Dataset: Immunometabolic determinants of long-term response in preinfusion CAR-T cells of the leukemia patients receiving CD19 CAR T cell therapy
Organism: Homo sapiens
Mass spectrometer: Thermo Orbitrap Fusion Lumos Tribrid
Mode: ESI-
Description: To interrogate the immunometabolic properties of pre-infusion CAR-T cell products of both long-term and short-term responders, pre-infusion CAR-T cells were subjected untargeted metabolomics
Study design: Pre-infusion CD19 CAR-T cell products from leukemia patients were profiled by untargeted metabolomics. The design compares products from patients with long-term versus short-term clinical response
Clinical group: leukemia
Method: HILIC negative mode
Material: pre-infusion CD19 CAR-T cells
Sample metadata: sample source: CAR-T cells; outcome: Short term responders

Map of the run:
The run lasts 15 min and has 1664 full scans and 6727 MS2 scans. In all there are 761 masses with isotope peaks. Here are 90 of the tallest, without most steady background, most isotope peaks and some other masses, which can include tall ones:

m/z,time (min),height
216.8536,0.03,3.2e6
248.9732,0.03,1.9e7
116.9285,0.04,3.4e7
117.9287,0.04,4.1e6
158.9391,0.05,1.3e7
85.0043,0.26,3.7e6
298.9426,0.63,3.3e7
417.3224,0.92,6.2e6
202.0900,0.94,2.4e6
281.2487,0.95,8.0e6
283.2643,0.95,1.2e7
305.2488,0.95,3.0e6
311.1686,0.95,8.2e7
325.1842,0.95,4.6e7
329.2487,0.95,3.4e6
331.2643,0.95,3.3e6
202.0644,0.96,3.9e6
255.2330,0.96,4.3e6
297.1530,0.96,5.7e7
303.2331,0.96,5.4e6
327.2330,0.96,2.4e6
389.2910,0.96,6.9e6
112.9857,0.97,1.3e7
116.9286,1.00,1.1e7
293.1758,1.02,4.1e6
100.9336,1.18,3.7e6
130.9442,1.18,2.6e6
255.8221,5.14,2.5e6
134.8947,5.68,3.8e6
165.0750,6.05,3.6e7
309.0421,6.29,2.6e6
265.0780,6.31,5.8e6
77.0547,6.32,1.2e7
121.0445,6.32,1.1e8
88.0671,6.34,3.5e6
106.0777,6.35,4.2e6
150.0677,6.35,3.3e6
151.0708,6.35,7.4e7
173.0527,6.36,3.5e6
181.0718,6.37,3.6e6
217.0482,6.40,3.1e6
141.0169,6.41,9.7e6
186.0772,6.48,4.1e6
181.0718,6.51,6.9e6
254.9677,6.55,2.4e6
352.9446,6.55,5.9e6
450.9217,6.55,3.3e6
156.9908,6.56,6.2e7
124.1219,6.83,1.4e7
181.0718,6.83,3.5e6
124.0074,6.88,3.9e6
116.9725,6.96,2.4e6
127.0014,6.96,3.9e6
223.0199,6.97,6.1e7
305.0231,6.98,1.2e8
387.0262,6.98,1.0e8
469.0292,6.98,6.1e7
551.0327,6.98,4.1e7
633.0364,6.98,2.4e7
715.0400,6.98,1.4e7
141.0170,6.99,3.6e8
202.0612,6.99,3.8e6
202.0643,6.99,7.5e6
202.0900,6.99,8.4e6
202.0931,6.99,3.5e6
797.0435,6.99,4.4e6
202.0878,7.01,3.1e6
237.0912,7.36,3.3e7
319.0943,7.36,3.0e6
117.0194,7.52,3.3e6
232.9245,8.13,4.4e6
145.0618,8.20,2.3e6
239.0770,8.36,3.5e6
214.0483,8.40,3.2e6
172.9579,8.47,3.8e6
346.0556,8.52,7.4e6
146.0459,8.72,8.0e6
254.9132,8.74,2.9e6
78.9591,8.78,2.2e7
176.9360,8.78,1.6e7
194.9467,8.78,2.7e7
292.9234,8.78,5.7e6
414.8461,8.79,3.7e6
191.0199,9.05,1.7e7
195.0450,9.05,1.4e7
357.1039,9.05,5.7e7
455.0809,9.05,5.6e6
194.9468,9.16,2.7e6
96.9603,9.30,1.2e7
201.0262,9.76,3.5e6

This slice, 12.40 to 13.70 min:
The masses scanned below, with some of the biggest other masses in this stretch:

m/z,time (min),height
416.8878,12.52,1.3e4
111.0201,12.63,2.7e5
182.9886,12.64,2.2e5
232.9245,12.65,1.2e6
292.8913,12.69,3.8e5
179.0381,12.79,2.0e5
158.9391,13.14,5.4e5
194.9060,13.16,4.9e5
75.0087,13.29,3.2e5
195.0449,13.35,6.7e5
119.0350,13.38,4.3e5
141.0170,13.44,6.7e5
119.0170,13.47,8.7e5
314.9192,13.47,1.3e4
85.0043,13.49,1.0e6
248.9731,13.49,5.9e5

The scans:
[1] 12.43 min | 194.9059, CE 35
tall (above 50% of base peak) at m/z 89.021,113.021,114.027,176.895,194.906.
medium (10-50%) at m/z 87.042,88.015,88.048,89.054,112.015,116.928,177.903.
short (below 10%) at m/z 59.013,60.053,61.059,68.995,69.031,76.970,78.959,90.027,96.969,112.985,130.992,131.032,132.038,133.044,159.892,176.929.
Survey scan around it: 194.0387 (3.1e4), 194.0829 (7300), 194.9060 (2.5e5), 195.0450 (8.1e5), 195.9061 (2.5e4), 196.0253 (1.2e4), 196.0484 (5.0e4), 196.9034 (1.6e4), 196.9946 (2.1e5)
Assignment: Reads as metal adduct ion. The spectrum may be mixed.

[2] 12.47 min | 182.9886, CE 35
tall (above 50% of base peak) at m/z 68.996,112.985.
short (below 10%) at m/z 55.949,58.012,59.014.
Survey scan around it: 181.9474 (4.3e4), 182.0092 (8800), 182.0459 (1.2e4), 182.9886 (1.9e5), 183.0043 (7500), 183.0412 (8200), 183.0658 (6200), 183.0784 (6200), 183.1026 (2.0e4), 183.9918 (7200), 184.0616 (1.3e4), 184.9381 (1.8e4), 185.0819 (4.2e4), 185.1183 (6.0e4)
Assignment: The ion is C3HF6O2-. This scan alone may not settle the call.

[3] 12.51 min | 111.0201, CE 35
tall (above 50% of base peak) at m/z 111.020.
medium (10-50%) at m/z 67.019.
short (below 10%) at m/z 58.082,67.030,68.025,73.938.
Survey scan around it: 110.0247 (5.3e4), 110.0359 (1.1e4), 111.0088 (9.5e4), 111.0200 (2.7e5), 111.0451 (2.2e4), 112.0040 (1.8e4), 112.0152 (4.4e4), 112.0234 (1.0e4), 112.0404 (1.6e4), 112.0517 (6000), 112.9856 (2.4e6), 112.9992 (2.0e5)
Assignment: Mass differences fit CO2 to 67.030. Likely formula C4H4N2O2 ([M-H]-, ion C4H3N2O2-).

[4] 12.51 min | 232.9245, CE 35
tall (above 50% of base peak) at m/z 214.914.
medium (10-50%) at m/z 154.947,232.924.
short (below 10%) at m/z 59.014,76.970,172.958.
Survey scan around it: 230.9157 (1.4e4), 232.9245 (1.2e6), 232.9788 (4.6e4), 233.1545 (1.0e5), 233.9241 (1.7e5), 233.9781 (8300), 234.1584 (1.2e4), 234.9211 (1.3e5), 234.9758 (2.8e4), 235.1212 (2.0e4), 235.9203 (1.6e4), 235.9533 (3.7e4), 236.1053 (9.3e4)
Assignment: Reads as inorganic or metal-containing ion.

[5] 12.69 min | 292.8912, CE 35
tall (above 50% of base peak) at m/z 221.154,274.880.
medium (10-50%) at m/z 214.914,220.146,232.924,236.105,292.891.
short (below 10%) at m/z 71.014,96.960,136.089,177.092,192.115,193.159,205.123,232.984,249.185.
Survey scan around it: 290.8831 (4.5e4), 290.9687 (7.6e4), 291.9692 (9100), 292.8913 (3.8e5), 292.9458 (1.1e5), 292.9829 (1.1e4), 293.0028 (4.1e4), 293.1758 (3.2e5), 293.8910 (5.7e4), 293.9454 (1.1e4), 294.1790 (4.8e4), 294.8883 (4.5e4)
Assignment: Reads as inorganic or metal-containing ion. This scan alone may not settle the call. The spectrum may be mixed.

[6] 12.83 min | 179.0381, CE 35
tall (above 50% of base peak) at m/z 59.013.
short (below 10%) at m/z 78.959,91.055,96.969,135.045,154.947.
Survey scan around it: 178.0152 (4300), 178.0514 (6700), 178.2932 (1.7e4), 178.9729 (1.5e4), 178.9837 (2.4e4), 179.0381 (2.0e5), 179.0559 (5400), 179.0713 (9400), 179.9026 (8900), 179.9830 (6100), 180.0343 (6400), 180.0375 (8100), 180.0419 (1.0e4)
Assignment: Small ions: 59.013 C2H3O2-. Formula candidates: C6H11O4S- 0.67. Top candidate: [M-H]- of C6H12O4S. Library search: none.

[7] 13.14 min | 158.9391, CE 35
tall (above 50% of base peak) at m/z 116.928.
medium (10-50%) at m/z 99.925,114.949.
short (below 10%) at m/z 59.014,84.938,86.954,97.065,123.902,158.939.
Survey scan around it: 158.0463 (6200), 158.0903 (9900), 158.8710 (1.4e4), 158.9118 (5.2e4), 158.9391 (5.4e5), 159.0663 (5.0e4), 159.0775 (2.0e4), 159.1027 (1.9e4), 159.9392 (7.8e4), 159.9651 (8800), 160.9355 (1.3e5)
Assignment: Reads as inorganic or metal-containing ion.

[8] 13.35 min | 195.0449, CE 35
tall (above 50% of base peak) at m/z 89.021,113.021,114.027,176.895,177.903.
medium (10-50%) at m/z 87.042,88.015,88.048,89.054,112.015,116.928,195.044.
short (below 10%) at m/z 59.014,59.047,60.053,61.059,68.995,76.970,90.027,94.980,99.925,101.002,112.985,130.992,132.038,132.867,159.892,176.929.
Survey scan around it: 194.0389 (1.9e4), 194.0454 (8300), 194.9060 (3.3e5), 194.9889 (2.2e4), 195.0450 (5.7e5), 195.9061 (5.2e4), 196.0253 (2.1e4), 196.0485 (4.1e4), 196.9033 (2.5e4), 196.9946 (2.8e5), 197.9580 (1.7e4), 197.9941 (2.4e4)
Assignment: Ion formula probably C5H11N2O4S-. The call may need more than this one scan. Much of the strong signal is not assigned to this ion.

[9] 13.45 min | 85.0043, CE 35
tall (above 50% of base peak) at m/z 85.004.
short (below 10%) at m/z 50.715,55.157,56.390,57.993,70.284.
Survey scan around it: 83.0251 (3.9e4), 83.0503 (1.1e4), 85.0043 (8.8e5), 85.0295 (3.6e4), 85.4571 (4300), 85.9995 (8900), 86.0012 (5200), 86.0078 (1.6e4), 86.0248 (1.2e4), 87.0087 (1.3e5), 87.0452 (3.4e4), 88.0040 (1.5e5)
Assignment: Mass differences fit HCN to 57.993. The ion is C2HN2O2-. This scan alone may not settle the call.

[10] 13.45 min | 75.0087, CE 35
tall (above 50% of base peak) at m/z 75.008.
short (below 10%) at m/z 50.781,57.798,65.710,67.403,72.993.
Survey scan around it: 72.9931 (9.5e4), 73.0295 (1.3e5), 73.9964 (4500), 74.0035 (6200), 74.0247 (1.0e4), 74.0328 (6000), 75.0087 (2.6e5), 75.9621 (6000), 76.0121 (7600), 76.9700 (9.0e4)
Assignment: The ion is C2H3O3-. This scan alone may not settle the call.

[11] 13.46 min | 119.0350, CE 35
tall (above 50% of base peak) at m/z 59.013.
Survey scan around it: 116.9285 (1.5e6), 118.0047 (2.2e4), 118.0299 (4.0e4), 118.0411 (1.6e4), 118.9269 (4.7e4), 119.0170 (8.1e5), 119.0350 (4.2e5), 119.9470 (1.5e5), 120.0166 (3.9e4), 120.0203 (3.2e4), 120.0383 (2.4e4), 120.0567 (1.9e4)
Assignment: Mass differences fit C2H4O2 to 59.013. The ion is C4H7O4-. The spectrum may be mixed.

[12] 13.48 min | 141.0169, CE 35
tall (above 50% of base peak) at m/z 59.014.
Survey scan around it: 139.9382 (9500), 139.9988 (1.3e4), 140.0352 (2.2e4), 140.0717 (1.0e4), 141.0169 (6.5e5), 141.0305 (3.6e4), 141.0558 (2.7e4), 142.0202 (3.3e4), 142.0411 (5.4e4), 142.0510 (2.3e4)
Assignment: Likely formula C4H8O4 ([M+Na-2H]-, ion C4H6NaO4-). Another ion of the same compound would help confirm this.

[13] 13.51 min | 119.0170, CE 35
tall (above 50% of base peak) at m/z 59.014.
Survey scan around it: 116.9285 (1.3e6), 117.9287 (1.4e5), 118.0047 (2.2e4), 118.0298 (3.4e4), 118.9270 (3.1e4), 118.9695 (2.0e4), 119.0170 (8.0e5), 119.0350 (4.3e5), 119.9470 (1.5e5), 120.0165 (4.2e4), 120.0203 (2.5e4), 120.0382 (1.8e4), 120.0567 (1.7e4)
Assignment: Likely formula C4H8O2S ([M-H]-, ion C4H7O2S-).
Chance of each structure for C4H8O2S [M-H]-: 0.16 3-(Methylthio)propionic acid, CSCCC(=O)O | 0.03 2-sulfanylethyl acetate, CC(=O)OCCS | 0.81 something else

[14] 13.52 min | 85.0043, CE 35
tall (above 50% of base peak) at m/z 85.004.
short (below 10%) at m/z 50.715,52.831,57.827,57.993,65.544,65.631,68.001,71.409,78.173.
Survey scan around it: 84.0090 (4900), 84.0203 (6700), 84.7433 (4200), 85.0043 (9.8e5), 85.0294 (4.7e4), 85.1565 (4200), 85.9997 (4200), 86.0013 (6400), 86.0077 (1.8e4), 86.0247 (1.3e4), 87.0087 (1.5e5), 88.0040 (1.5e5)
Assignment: Mass differences fit HCN to 57.993. Likely formula C2H2N2O2 ([M-H]-, ion C2HN2O2-).

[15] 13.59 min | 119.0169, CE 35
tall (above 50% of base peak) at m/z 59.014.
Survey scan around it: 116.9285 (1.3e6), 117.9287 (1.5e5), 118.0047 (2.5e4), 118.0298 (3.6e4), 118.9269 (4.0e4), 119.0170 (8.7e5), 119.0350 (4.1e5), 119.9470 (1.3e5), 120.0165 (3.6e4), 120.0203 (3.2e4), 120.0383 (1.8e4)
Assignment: Likely formula C4H8O2S ([M-H]-, ion C4H7O2S-).
Chance of each structure for C4H8O2S [M-H]-: 0.16 3-(Methylthio)propionic acid, CSCCC(=O)O | 0.03 2-sulfanylethyl acetate, CC(=O)OCCS | 0.81 something else

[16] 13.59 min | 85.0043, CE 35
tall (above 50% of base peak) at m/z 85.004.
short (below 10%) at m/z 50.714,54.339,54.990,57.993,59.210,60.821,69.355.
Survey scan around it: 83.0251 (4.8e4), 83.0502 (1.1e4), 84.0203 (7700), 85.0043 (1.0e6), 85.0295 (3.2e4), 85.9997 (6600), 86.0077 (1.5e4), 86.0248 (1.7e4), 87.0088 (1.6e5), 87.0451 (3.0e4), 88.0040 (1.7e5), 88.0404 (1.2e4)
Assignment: Mass differences fit HCN to 57.993. The ion is C2HN2O2-. This scan alone may not settle the call.

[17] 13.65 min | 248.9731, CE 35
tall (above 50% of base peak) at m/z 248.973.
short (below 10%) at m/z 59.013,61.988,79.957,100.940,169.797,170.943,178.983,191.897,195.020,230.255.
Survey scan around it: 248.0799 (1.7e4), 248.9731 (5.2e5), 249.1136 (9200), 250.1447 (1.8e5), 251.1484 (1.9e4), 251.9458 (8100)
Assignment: Reads as inorganic or metal-containing ion.

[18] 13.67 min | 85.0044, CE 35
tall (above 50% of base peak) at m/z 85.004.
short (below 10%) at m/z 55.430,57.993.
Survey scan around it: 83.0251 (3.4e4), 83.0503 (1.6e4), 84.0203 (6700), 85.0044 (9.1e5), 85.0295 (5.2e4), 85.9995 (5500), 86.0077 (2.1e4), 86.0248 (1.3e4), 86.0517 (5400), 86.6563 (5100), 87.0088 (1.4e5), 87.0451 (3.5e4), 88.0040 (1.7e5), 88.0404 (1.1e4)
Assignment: Mass differences fit HCN to 57.993. Likely formula C2H2N2O2 ([M-H]-, ion C2HN2O2-). This scan alone may not settle the call.
Chance of each structure for C2H2N2O2 [M-H]-: 0.43 1-cyano-N-hydroxyformamide, N#CC(=O)NO | 0.08 Furoxan, [O-][n+]1ccno1 | 0.49 something else

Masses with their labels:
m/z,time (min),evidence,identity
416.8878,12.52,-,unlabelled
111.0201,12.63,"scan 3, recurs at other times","probably C4H4N2O2 [M-H]- (perhaps background, or a peak's tail)"
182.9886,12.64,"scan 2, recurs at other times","probably C3HF6O2- (perhaps background, or a peak's tail)"
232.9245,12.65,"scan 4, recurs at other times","probably an inorganic or metal-containing ion (perhaps background, or a peak's tail)"
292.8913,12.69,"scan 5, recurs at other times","probably an inorganic or metal-containing ion (perhaps background, or a peak's tail)"
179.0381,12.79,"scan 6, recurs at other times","unlabelled (perhaps background, or a peak's tail)"
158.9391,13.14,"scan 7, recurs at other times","probably an inorganic or metal-containing ion (perhaps background, or a peak's tail)"
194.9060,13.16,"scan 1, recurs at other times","probably a metal adduct ion (perhaps background, or a peak's tail)"
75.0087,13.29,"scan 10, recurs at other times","probably C2H3O3- (perhaps background, or a peak's tail)"
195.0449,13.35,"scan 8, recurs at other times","tentatively C5H11N2O4S- (the spectrum may be mixed) (perhaps background, or a peak's tail)"
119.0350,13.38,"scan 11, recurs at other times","C4H7O4- (the spectrum may be mixed) (perhaps background, or a peak's tail)"
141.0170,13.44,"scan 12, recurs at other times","probably C4H8O4 [M+Na-2H]- (perhaps background, or a peak's tail)"
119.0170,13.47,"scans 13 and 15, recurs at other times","probably C4H8O2S [M-H]- (perhaps background, or a peak's tail)"
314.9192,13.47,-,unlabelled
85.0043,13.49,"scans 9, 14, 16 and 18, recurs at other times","probably C2H2N2O2 [M-H]- (perhaps background, or a peak's tail)"
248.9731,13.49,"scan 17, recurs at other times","probably an inorganic or metal-containing ion (perhaps background, or a peak's tail)"